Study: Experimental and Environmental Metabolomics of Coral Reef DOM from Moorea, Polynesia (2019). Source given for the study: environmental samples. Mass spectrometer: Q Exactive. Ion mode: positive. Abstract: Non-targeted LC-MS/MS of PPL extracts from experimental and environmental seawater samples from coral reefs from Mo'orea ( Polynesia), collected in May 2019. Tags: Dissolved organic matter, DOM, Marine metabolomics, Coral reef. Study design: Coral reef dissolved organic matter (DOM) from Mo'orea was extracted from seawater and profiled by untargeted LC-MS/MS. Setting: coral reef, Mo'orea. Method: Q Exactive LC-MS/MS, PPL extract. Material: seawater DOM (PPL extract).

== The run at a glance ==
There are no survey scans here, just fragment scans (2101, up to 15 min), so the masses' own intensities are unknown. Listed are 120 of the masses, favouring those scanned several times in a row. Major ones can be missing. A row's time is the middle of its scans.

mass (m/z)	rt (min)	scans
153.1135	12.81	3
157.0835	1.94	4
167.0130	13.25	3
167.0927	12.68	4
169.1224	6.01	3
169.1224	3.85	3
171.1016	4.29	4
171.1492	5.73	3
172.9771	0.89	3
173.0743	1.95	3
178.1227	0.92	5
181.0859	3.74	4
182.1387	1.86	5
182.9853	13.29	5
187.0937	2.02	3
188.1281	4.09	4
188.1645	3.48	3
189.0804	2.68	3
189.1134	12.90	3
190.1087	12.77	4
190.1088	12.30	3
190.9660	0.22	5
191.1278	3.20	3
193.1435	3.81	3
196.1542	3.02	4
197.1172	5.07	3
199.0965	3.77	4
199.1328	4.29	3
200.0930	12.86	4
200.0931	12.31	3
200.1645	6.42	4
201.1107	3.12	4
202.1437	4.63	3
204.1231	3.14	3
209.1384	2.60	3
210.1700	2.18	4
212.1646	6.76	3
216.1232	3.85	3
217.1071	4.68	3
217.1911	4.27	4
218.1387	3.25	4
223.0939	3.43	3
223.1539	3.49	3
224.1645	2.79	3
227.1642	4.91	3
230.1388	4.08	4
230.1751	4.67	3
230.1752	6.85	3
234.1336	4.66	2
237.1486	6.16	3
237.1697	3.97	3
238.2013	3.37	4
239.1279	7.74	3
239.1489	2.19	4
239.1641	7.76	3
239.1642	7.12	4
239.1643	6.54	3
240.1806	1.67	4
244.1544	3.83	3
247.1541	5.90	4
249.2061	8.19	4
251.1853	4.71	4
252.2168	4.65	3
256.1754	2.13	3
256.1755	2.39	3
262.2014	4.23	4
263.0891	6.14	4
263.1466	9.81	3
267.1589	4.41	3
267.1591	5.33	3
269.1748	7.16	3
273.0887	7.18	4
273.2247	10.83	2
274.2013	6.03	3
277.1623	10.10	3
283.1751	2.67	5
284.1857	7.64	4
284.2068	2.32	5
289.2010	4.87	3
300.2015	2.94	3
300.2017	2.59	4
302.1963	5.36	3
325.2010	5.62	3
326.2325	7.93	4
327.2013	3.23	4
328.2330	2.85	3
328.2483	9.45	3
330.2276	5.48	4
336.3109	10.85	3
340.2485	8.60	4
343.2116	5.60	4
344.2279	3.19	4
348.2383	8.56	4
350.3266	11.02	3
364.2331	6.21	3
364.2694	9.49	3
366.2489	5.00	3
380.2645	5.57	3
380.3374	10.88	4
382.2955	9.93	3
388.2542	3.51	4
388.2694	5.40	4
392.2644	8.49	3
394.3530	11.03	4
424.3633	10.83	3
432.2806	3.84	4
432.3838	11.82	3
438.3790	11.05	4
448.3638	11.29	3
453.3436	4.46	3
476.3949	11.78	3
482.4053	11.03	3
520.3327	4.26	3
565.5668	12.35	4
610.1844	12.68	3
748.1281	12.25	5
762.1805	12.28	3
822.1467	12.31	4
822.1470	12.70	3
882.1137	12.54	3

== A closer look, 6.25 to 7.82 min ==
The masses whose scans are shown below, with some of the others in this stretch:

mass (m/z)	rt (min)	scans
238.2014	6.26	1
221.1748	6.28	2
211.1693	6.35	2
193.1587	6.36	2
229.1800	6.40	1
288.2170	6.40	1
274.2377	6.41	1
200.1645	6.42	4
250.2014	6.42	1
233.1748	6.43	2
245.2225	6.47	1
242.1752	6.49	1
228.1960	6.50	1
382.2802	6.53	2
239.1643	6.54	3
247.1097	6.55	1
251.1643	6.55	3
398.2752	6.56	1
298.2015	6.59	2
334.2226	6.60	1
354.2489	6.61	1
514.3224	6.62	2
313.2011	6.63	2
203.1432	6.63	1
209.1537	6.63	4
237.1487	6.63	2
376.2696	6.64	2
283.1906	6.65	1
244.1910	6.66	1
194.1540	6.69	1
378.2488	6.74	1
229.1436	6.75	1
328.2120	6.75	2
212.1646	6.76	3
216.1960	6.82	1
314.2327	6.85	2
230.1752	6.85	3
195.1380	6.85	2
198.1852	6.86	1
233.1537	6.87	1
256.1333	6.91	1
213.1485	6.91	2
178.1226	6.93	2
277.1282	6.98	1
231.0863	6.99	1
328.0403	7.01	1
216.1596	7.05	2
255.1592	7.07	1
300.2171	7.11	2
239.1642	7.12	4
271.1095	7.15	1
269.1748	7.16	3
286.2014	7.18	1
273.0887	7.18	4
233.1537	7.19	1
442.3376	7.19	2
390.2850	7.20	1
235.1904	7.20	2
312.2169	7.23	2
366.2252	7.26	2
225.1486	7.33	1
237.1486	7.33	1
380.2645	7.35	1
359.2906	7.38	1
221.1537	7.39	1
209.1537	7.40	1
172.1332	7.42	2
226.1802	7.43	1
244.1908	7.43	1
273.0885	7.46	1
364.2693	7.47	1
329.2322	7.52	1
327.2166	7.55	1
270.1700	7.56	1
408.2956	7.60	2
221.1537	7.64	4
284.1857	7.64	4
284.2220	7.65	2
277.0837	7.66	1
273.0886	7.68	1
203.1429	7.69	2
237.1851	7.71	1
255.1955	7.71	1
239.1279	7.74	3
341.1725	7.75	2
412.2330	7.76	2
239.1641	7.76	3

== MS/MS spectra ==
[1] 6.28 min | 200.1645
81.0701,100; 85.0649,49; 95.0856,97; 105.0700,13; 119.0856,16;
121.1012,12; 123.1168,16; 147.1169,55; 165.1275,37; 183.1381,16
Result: The ion is C11H22NO2+. Confidence 0.96.
Peak formulas, by exact mass: m/z 183.1381 C11H19O2+ (NH3 lost) | m/z 165.1275 C11H17O+ (H2O + NH3 lost) | m/z 147.1169 C11H15+ (2 H2O + NH3 lost) | m/z 123.1168 C9H15+ (C2H7NO2 lost) | m/z 119.0856 C9H11+ | m/z 105.0700 C8H9+ | m/z 95.0856 C7H11+ | m/z 85.0649 C5H9O+ | m/z 81.0701 C6H9+

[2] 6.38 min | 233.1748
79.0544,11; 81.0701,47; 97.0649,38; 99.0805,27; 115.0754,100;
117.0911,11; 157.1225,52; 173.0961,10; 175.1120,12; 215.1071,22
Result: The ion is C12H25O4+. Confidence 0.99.
Peak formulas, by exact mass: m/z 157.1225 C9H17O2+ (C3H8O2 lost) | m/z 117.0911 C6H13O2+ | m/z 115.0754 C6H11O2+ | m/z 99.0805 C6H11O+ | m/z 97.0649 C6H9O+ | m/z 81.0701 C6H9+ | m/z 79.0544 C6H7+

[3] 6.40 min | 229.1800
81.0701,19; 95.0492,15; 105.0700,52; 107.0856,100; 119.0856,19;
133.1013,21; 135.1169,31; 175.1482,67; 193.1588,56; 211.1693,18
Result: Ion C13H25O3+, likely [M+H]+ of C13H24O3; structure open. Confidence 0.97.
Peak formulas, by exact mass: m/z 211.1693 C13H23O2+ (H2O lost) | m/z 193.1588 C13H21O+ (2 H2O lost) | m/z 175.1482 C13H19+ (3 H2O lost) | m/z 135.1169 C10H15+ | m/z 133.1013 C10H13+ | m/z 119.0856 C9H11+ | m/z 107.0856 C8H11+ | m/z 105.0700 C8H9+ | m/z 95.0492 C6H7O+ | m/z 81.0701 C6H9+

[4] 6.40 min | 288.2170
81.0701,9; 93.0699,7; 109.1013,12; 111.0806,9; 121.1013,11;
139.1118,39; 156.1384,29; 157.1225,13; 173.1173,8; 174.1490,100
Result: The ion is C15H30NO4+. Confidence 0.99.
Peak formulas, by exact mass: m/z 174.1490 C9H20NO2+ | m/z 173.1173 C9H17O3+ | m/z 157.1225 C9H17O2+ | m/z 156.1384 C9H18NO+ | m/z 139.1118 C9H15O+ | m/z 111.0806 C7H11O+ | m/z 109.1013 C8H13+ | m/z 93.0699 C7H9+ | m/z 81.0701 C6H9+

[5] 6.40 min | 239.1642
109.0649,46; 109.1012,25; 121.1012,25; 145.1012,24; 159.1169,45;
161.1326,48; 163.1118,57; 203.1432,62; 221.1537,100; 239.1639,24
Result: The ion is C14H23O3+. Confidence 1.00.
Peak formulas, by exact mass: m/z 239.1639 C14H23O3+ (precursor) | m/z 221.1537 C14H21O2+ (H2O lost) | m/z 203.1432 C14H19O+ (2 H2O lost) | m/z 163.1118 C11H15O+ (C3H8O2 lost) | m/z 161.1326 C12H17+ (C2H6O3 lost) | m/z 159.1169 C12H15+ | m/z 145.1012 C11H13+ | m/z 109.1012 C8H13+ | m/z 109.0649 C7H9O+

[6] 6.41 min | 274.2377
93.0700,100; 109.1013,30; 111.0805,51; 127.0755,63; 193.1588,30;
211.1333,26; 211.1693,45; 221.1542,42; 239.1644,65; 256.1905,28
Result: Ion formula probably C15H32NO3+. Confidence 0.57.
Peak formulas, by exact mass: m/z 211.1693 C13H23O2+ | m/z 193.1588 C13H21O+ | m/z 127.0755 C7H11O2+ | m/z 111.0805 C7H11O+ | m/z 109.1013 C8H13+ | m/z 93.0700 C7H9+

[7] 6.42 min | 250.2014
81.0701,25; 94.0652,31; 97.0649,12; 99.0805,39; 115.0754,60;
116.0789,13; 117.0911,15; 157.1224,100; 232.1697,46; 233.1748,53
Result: The ion is C12H28NO4+. Confidence 1.00.
Peak formulas, by exact mass: m/z 233.1748 C12H25O4+ (NH3 lost) | m/z 157.1224 C9H17O2+ | m/z 117.0911 C6H13O2+ | m/z 115.0754 C6H11O2+ | m/z 99.0805 C6H11O+ | m/z 97.0649 C6H9O+ | m/z 81.0701 C6H9+

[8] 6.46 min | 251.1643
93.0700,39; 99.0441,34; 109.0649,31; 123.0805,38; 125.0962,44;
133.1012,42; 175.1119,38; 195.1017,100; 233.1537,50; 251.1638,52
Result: Ion C15H23O3+, likely [M+H]+ of C15H22O3; structure open. Confidence 0.86.
Peak formulas, by exact mass: m/z 251.1638 C15H23O3+ (precursor) | m/z 233.1537 C15H21O2+ (H2O lost) | m/z 195.1017 C11H15O3+ (C4H8 lost) | m/z 175.1119 C12H15O+ (C3H8O2 lost) | m/z 133.1012 C10H13+ | m/z 125.0962 C8H13O+ | m/z 123.0805 C8H11O+ | m/z 109.0649 C7H9O+ | m/z 99.0441 C5H7O2+ | m/z 93.0700 C7H9+

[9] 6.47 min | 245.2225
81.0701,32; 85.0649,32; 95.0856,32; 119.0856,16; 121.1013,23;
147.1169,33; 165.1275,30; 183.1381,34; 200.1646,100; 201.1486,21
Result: The ion is C13H29N2O2+. This ion alone may not settle the call. Confidence 0.93.
Peak formulas, by exact mass: m/z 200.1646 C11H22NO2+ (C2H7N lost) | m/z 119.0856 C9H11+ | m/z 95.0856 C7H11+ | m/z 85.0649 C5H9O+ | m/z 81.0701 C6H9+

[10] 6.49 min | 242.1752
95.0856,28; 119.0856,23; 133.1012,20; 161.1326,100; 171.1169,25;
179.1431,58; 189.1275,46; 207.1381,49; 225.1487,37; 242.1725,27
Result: The ion is C13H24NO3+. Confidence 0.99.
Peak formulas, by exact mass: m/z 242.1725 C13H24NO3+ (precursor) | m/z 225.1487 C13H21O3+ (NH3 lost) | m/z 207.1381 C13H19O2+ (H2O + NH3 lost) | m/z 189.1275 C13H17O+ (2 H2O + NH3 lost) | m/z 179.1431 C12H19O+ (CH5NO2 lost) | m/z 171.1169 C13H15+ | m/z 161.1326 C12H17+ | m/z 133.1012 C10H13+ | m/z 119.0856 C9H11+ | m/z 95.0856 C7H11+

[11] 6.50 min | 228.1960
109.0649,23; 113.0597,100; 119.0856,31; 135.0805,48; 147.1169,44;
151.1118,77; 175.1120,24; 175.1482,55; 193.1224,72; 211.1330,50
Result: The ion is C13H26NO2+. Confidence 1.00.
Peak formulas, by exact mass: m/z 175.1482 C13H19+ (2 H2O + NH3 lost) | m/z 151.1118 C10H15O+ | m/z 147.1169 C11H15+ | m/z 119.0856 C9H11+ | m/z 113.0597 C6H9O2+ | m/z 109.0649 C7H9O+

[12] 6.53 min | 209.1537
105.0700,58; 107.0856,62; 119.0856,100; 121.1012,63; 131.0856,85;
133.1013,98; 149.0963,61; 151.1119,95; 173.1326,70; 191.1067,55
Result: The ion is C13H21O2+. Confidence 1.00.
Peak formulas, by exact mass: m/z 173.1326 C13H17+ (2 H2O lost) | m/z 151.1119 C10H15O+ (C3H6O lost) | m/z 149.0963 C10H13O+ (C3H8O lost) | m/z 133.1013 C10H13+ (C3H8O2 lost) | m/z 131.0856 C10H11+ | m/z 119.0856 C9H11+ (C4H10O2 lost) | m/z 107.0856 C8H11+ | m/z 105.0700 C8H9+

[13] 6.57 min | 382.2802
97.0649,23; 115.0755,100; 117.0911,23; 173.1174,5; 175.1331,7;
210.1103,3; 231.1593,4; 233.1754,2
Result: Ion C18H40NO7+, likely [M+NH4]+ of C18H36O7; structure open. Confidence 0.99.
Chance of each structure for C18H36O7 [M+NH4]+: CC(O)COC(C)COC(C)COC(C)COC(C)COCC1CO1 (in silico) 0.07 | CC(O)COC(C)COCC(C)OCC(C)OCC1COC(C)(C)O1 0.04 | CC(=O)COCC(C)OCC(C)OCC(C)OCC(C)OCC(C)O (in silico) 0.03 | something else 0.86
Peak formulas, by exact mass: m/z 175.1331 C9H19O3+ | m/z 173.1174 C9H17O3+ | m/z 117.0911 C6H13O2+ | m/z 115.0755 C6H11O2+ | m/z 97.0649 C6H9O+

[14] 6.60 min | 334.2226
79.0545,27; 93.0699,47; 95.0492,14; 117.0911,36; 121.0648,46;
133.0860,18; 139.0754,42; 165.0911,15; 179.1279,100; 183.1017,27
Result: The ion is C16H32NO6+. Confidence 0.98.
Peak formulas, by exact mass: m/z 183.1017 C10H15O3+ | m/z 179.1279 C8H19O4+ | m/z 165.0911 C10H13O2+ | m/z 139.0754 C8H11O2+ | m/z 133.0860 C6H13O3+ | m/z 121.0648 C8H9O+ | m/z 117.0911 C6H13O2+ | m/z 95.0492 C6H7O+ | m/z 93.0699 C7H9+ | m/z 79.0545 C6H7+

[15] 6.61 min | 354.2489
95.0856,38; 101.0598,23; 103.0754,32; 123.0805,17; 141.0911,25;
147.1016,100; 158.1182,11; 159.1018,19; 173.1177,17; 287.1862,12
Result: Ion formula probably C16H36NO7+. Confidence 0.54.
Peak formulas, by exact mass: m/z 287.1862 C15H27O5+ | m/z 173.1177 C9H17O3+ | m/z 159.1018 C8H15O3+ | m/z 158.1182 C8H16NO2+ | m/z 147.1016 C7H15O3+ | m/z 141.0911 C8H13O2+ | m/z 123.0805 C8H11O+ | m/z 103.0754 C5H11O2+ | m/z 101.0598 C5H9O2+ | m/z 95.0856 C7H11+

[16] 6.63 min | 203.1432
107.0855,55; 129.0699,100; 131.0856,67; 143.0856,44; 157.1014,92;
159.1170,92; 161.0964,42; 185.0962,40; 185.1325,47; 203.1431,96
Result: The ion is C14H19O+. Confidence 1.00.
Peak formulas, by exact mass: m/z 203.1431 C14H19O+ (precursor) | m/z 185.1325 C14H17+ (H2O lost) | m/z 161.0964 C11H13O+ (C3H6 lost) | m/z 159.1170 C12H15+ (C2H4O lost) | m/z 157.1014 C12H13+ (C2H6O lost) | m/z 143.0856 C11H11+ (C3H8O lost) | m/z 131.0856 C10H11+ (C4H8O lost) | m/z 129.0699 C10H9+ (C4H10O lost) | m/z 107.0855 C8H11+ (C6H8O lost)

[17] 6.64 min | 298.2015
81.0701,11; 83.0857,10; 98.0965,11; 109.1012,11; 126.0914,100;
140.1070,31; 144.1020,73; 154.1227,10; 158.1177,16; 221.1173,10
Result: The ion is C16H28NO4+. Confidence 1.00.
Peak formulas, by exact mass: m/z 221.1173 C13H17O3+ | m/z 158.1177 C8H16NO2+ | m/z 154.1227 C9H16NO+ | m/z 144.1020 C7H14NO2+ | m/z 140.1070 C8H14NO+ | m/z 126.0914 C7H12NO+ | m/z 109.1012 C8H13+ | m/z 98.0965 C6H12N+ | m/z 83.0857 C6H11+ | m/z 81.0701 C6H9+

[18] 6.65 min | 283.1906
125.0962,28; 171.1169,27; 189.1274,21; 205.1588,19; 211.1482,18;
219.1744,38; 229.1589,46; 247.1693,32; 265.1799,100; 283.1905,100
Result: Ion C16H27O4+, likely [M+H]+ of C16H26O4; structure open. Confidence 0.96.
Peak formulas, by exact mass: m/z 283.1905 C16H27O4+ (precursor) | m/z 265.1799 C16H25O3+ (H2O lost) | m/z 247.1693 C16H23O2+ (2 H2O lost) | m/z 229.1589 C16H21O+ (3 H2O lost) | m/z 219.1744 C15H23O+ (CH2O2 + H2O lost) | m/z 211.1482 C16H19+ | m/z 205.1588 C14H21O+ (C2H6O3 lost) | m/z 189.1274 C13H17O+ | m/z 171.1169 C13H15+ | m/z 125.0962 C8H13O+

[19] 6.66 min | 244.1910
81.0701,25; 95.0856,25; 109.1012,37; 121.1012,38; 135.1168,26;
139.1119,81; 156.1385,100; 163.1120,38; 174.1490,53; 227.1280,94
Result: The ion is C13H26NO3+. Confidence 1.00.
Peak formulas, by exact mass: m/z 174.1490 C9H20NO2+ (C4H6O lost) | m/z 163.1120 C11H15O+ | m/z 156.1385 C9H18NO+ (C4H8O2 lost) | m/z 139.1119 C9H15O+ | m/z 135.1168 C10H15+ | m/z 109.1012 C8H13+ | m/z 95.0856 C7H11+ | m/z 81.0701 C6H9+

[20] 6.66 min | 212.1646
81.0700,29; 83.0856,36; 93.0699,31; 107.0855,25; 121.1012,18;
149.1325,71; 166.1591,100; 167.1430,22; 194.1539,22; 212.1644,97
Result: The ion is C12H22NO2+. Confidence 1.00.
Peak formulas, by exact mass: m/z 212.1644 C12H22NO2+ (precursor) | m/z 194.1539 C12H20NO+ (H2O lost) | m/z 167.1430 C11H19O+ (CH3NO lost) | m/z 166.1591 C11H20N+ (CH2O2 lost) | m/z 149.1325 C11H17+ (CH5NO2 lost) | m/z 107.0855 C8H11+ | m/z 93.0699 C7H9+ | m/z 83.0856 C6H11+ | m/z 81.0700 C6H9+

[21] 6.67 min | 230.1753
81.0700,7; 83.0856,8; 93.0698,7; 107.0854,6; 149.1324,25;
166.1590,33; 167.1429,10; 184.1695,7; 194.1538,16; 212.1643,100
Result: Ion C12H24NO3+, likely [M+H]+ of C12H23NO3; structure open. Confidence 0.98. Class: Fatty Acyls.
Chance of each structure for C12H23NO3 [M+H]+: 12-amino-12-oxododecanoic acid, NC(=O)CCCCCCCCCCC(=O)O (in silico) 0.21 | something else 0.79
Peak formulas, by exact mass: m/z 212.1643 C12H22NO2+ (H2O lost) | m/z 194.1538 C12H20NO+ (2 H2O lost) | m/z 184.1695 C11H22NO+ (CH2O2 lost) | m/z 167.1429 C11H19O+ (CH5NO2 lost) | m/z 166.1590 C11H20N+ (CH2O2 + H2O lost) | m/z 149.1324 C11H17+ | m/z 107.0854 C8H11+ | m/z 93.0698 C7H9+ | m/z 83.0856 C6H11+ | m/z 81.0700 C6H9+

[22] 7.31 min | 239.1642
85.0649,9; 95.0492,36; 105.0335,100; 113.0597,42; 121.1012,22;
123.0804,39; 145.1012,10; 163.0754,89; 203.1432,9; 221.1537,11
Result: The ion is C14H23O3+. Confidence 0.96.
Peak formulas, by exact mass: m/z 221.1537 C14H21O2+ (H2O lost) | m/z 203.1432 C14H19O+ (2 H2O lost) | m/z 145.1012 C11H13+ | m/z 123.0804 C8H11O+ | m/z 113.0597 C6H9O2+ | m/z 105.0335 C7H5O+ | m/z 95.0492 C6H7O+ | m/z 85.0649 C5H9O+

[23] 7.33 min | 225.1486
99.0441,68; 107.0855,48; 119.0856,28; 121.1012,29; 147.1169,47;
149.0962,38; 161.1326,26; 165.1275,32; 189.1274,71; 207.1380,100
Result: Ion C13H21O3+, likely [M+H]+ of C13H20O3; structure open. Confidence 0.88.
Peak formulas, by exact mass: m/z 207.1380 C13H19O2+ (H2O lost) | m/z 189.1274 C13H17O+ (2 H2O lost) | m/z 165.1275 C11H17O+ (C2H4O2 lost) | m/z 161.1326 C12H17+ (CH2O2 + H2O lost) | m/z 149.0962 C10H13O+ (C3H8O2 lost) | m/z 147.1169 C11H15+ (C2H6O3 lost) | m/z 119.0856 C9H11+ | m/z 107.0855 C8H11+ | m/z 99.0441 C5H7O2+

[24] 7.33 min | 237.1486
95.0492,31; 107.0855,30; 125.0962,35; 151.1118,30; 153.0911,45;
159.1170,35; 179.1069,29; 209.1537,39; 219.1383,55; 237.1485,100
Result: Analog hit: Dihydroartemisinin | CC1CCC2C(C)C(O)OC3OC4(C)CCC1C32OO4 | [M+H-2H2O]+ | delta -12.0000 | -C. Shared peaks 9, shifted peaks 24. Ion formula C14H21O3+. Treat the relationship as a lead only.
Peak formulas, by exact mass: m/z 237.1485 C14H21O3+ (precursor) | m/z 219.1383 C14H19O2+ (H2O lost) | m/z 209.1537 C13H21O2+ (CO lost) | m/z 179.1069 C11H15O2+ (C3H6O lost) | m/z 159.1170 C12H15+ (C2H6O3 lost) | m/z 151.1118 C10H15O+ (C4H6O2 lost) | m/z 107.0855 C8H11+ | m/z 95.0492 C6H7O+

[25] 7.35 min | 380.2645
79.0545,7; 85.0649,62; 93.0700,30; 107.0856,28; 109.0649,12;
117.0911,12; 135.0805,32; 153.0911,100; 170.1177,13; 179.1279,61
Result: Ion C18H38NO7+, likely [M+NH4]+ of C18H34O7; structure open. Confidence 0.95.
Peak formulas, by exact mass: m/z 179.1279 C8H19O4+ | m/z 170.1177 C9H16NO2+ | m/z 153.0911 C9H13O2+ | m/z 135.0805 C9H11O+ | m/z 117.0911 C6H13O2+ | m/z 109.0649 C7H9O+ | m/z 107.0856 C8H11+ | m/z 93.0700 C7H9+ | m/z 85.0649 C5H9O+ | m/z 79.0545 C6H7+

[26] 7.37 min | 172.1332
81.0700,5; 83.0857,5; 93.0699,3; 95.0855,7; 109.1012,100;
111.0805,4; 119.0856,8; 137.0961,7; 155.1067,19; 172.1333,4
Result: The ion is C9H18NO2+. Confidence 1.00.
Peak formulas, by exact mass: m/z 172.1333 C9H18NO2+ (precursor) | m/z 155.1067 C9H15O2+ (NH3 lost) | m/z 137.0961 C9H13O+ (H2O + NH3 lost) | m/z 119.0856 C9H11+ (2 H2O + NH3 lost) | m/z 109.1012 C8H13+ (CH5NO2 lost) | m/z 95.0855 C7H11+ (C2H7NO2 lost) | m/z 83.0857 C6H11+ (C3H7NO2 lost) | m/z 81.0700 C6H9+ (C3H9NO2 lost)

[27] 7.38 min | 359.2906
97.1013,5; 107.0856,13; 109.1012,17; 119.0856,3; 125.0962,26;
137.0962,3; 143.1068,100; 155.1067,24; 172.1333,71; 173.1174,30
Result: Formula C19H38N2O4 ([M+H]+), rings plus double bonds: 2. No structure assigned.
Peak formulas, by exact mass: m/z 173.1174 C9H17O3+ | m/z 172.1333 C9H18NO2+ | m/z 155.1067 C9H15O2+ | m/z 143.1068 C8H15O2+ | m/z 125.0962 C8H13O+ | m/z 109.1012 C8H13+ | m/z 107.0856 C8H11+ | m/z 97.1013 C7H13+

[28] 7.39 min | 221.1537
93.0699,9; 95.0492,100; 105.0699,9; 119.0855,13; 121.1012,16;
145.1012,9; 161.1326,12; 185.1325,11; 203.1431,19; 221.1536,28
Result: The ion is C14H21O2+. Confidence 1.00.
Peak formulas, by exact mass: m/z 221.1536 C14H21O2+ (precursor) | m/z 203.1431 C14H19O+ (H2O lost) | m/z 185.1325 C14H17+ (2 H2O lost) | m/z 161.1326 C12H17+ (C2H4O2 lost) | m/z 145.1012 C11H13+ (C3H8O2 lost) | m/z 119.0855 C9H11+ | m/z 105.0699 C8H9+ | m/z 95.0492 C6H7O+ | m/z 93.0699 C7H9+

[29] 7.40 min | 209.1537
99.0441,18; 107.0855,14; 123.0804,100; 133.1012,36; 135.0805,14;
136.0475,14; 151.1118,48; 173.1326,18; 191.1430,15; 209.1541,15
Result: The ion is C13H21O2+. Confidence 1.00.
Peak formulas, by exact mass: m/z 209.1541 C13H21O2+ (precursor) | m/z 191.1430 C13H19O+ (H2O lost) | m/z 173.1326 C13H17+ (2 H2O lost) | m/z 151.1118 C10H15O+ (C3H6O lost) | m/z 135.0805 C9H11O+ (C4H10O lost) | m/z 133.1012 C10H13+ (C3H8O2 lost) | m/z 123.0804 C8H11O+ (C5H10O lost) | m/z 107.0855 C8H11+ | m/z 99.0441 C5H7O2+

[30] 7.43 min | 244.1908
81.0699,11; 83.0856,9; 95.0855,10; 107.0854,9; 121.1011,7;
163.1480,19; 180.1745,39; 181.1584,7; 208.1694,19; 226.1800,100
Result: Ion C13H26NO3+, likely [M+H]+ of C13H25NO3; structure open. Confidence 0.99.
Chance of each structure for C13H25NO3 [M+H]+: 13-amino-13-oxotridecanoic acid, NC(=O)CCCCCCCCCCCC(=O)O (in silico) 0.21 | something else 0.79
Peak formulas, by exact mass: m/z 226.1800 C13H24NO2+ (H2O lost) | m/z 208.1694 C13H22NO+ (2 H2O lost) | m/z 181.1584 C12H21O+ (CH5NO2 lost) | m/z 180.1745 C12H22N+ (CH2O2 + H2O lost) | m/z 163.1480 C12H19+ | m/z 107.0854 C8H11+ | m/z 95.0855 C7H11+ | m/z 83.0856 C6H11+ | m/z 81.0699 C6H9+

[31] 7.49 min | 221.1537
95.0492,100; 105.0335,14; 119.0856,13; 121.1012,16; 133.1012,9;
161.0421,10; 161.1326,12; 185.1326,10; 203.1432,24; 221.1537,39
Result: The ion is C14H21O2+. Confidence 1.00.
Peak formulas, by exact mass: m/z 221.1537 C14H21O2+ (precursor) | m/z 203.1432 C14H19O+ (H2O lost) | m/z 185.1326 C14H17+ (2 H2O lost) | m/z 161.1326 C12H17+ (C2H4O2 lost) | m/z 133.1012 C10H13+ (C4H8O2 lost) | m/z 119.0856 C9H11+ | m/z 105.0335 C7H5O+ | m/z 95.0492 C6H7O+

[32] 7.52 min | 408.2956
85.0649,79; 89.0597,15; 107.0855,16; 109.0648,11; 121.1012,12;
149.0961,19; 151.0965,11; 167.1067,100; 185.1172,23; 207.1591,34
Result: Ion C20H42NO7+, likely [M+NH4]+ of C20H38O7; structure open. Confidence 0.99.
Peak formulas, by exact mass: m/z 207.1591 C10H23O4+ | m/z 185.1172 C10H17O3+ | m/z 167.1067 C10H15O2+ | m/z 151.0965 C6H15O4+ | m/z 149.0961 C10H13O+ | m/z 109.0648 C7H9O+ | m/z 107.0855 C8H11+ | m/z 89.0597 C4H9O2+ | m/z 85.0649 C5H9O+

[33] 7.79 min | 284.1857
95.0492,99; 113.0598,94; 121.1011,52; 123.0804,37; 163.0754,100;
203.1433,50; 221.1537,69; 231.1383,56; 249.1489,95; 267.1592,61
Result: Ion C15H26NO4+, likely [M+NH4]+ of C15H22O4; structure open. Confidence 0.97.
Peak formulas, by exact mass: m/z 267.1592 C15H23O4+ (NH3 lost) | m/z 249.1489 C15H21O3+ (H2O + NH3 lost) | m/z 231.1383 C15H19O2+ (2 H2O + NH3 lost) | m/z 221.1537 C14H21O2+ (CH5NO2 lost) | m/z 203.1433 C14H19O+ | m/z 123.0804 C8H11O+ | m/z 113.0598 C6H9O2+ | m/z 95.0492 C6H7O+

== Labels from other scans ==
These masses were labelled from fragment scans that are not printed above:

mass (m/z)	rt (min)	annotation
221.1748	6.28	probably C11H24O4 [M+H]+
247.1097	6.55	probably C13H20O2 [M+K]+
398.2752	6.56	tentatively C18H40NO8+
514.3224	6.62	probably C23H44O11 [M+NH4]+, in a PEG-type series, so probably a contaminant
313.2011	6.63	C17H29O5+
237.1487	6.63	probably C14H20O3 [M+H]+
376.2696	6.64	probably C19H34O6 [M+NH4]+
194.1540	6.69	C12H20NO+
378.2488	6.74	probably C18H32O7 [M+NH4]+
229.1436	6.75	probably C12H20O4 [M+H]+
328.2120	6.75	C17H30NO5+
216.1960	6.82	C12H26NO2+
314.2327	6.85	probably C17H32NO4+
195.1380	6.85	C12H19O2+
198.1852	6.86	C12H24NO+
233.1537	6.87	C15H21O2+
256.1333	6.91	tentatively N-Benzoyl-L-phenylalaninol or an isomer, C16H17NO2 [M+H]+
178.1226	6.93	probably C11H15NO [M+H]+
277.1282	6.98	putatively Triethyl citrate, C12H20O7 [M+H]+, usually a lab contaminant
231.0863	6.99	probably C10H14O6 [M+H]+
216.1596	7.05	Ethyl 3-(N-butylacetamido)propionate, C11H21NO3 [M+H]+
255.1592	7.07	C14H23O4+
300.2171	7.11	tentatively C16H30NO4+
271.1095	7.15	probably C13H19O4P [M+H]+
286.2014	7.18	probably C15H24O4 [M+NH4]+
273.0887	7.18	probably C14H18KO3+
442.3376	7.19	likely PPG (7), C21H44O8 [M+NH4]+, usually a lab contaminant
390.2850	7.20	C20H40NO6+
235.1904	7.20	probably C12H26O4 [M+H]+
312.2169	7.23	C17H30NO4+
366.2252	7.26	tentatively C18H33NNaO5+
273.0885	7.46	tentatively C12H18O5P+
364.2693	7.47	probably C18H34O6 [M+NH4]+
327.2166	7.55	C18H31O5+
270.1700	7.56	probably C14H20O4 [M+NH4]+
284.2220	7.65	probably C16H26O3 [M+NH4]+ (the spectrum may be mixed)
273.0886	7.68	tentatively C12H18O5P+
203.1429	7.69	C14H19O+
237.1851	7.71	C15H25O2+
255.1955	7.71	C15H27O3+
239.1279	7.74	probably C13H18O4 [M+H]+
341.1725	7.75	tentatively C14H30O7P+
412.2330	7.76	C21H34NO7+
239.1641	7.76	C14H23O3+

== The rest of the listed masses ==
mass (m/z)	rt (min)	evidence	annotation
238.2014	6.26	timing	probably [M+NH4]+ of the molecule that gives 221.1748 (C11H24O4)
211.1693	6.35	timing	probably [M+H-H2O]+ of the molecule that gives 229.1800 (C13H24O3)
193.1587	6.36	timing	probably [M+H-2H2O]+ of the molecule that gives 229.1800 (C13H24O3)
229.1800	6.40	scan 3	probably C13H24O3 [M+H]+
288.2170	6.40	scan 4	C15H30NO4+
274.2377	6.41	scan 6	tentatively C15H32NO3+
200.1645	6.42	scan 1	C11H22NO2+
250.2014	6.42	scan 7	C12H28NO4+
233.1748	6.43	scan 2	C12H25O4+
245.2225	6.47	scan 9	probably C13H29N2O2+
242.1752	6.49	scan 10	C13H24NO3+
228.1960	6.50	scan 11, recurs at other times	C13H26NO2+ (perhaps background, or a peak's tail)
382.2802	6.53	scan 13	probably C18H36O7 [M+NH4]+
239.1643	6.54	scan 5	C14H23O3+
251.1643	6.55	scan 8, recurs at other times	probably C15H22O3 [M+H]+ (perhaps background, or a peak's tail)
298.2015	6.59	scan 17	C16H28NO4+
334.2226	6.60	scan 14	C16H32NO6+
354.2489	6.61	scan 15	tentatively C16H36NO7+
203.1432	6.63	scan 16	C14H19O+
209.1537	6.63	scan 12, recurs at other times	C13H21O2+ (perhaps background, or a peak's tail)
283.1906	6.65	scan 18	probably C16H26O4 [M+H]+
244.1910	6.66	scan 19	C13H26NO3+
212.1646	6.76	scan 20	C12H22NO2+
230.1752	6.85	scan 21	probably C12H23NO3 [M+H]+
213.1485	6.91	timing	probably [M+H-NH3]+ of the molecule that gives 230.1752 (C12H23NO3)
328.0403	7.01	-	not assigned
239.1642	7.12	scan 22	C14H23O3+
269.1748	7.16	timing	probably [M+H]+ of the molecule that gives 286.2014 (C15H24O4)
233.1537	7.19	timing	probably [M+H-2H2O]+ of the molecule that gives 286.2014 (C15H24O4)
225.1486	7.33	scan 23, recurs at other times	probably C13H20O3 [M+H]+ (perhaps background, or a peak's tail)
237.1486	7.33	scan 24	C14H21O3+
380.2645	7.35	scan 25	probably C18H34O7 [M+NH4]+
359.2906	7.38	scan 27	probably C19H38N2O4 [M+H]+
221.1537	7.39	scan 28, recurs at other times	C14H21O2+ (perhaps background, or a peak's tail)
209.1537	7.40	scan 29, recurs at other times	C13H21O2+ (perhaps background, or a peak's tail)
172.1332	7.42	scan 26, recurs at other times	C9H18NO2+ (perhaps background, or a peak's tail)
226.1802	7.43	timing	probably [M+H-H2O]+ of the molecule that gives 244.1908 (C13H25NO3)
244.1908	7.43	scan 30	probably C13H25NO3 [M+H]+
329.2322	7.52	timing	probably [M+H-H2O]+ of the molecule that gives 364.2693 (C18H34O6)
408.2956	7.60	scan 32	probably C20H38O7 [M+NH4]+
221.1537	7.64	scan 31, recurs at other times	C14H21O2+ (perhaps background, or a peak's tail)
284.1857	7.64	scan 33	probably C15H22O4 [M+NH4]+
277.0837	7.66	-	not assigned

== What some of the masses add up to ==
- At 6.28 min, 2 masses probably come from one molecule, C11H24O4: 221.1748 [M+H]+ and 238.2014 [M+NH4]+.
- At 6.40 min, 3 masses probably come from one molecule, C13H24O3: 229.1800 [M+H]+, 211.1693 [M+H-H2O]+ and 193.1587 [M+H-2H2O]+.
- At 6.85 min, 2 masses probably come from one molecule, C12H23NO3: 230.1752 [M+H]+ and 213.1485 [M+H-NH3]+.
- At 7.18 min, 3 masses probably come from one molecule, C15H24O4: 286.2014 [M+NH4]+, 269.1748 [M+H]+ and 233.1537 [M+H-2H2O]+.
- At 7.43 min, 2 masses probably come from one molecule, C13H25NO3: 244.1908 [M+H]+ and 226.1802 [M+H-H2O]+.
- At 7.47 min, 2 masses probably come from one molecule, C18H34O6: 364.2693 [M+NH4]+ and 329.2322 [M+H-H2O]+.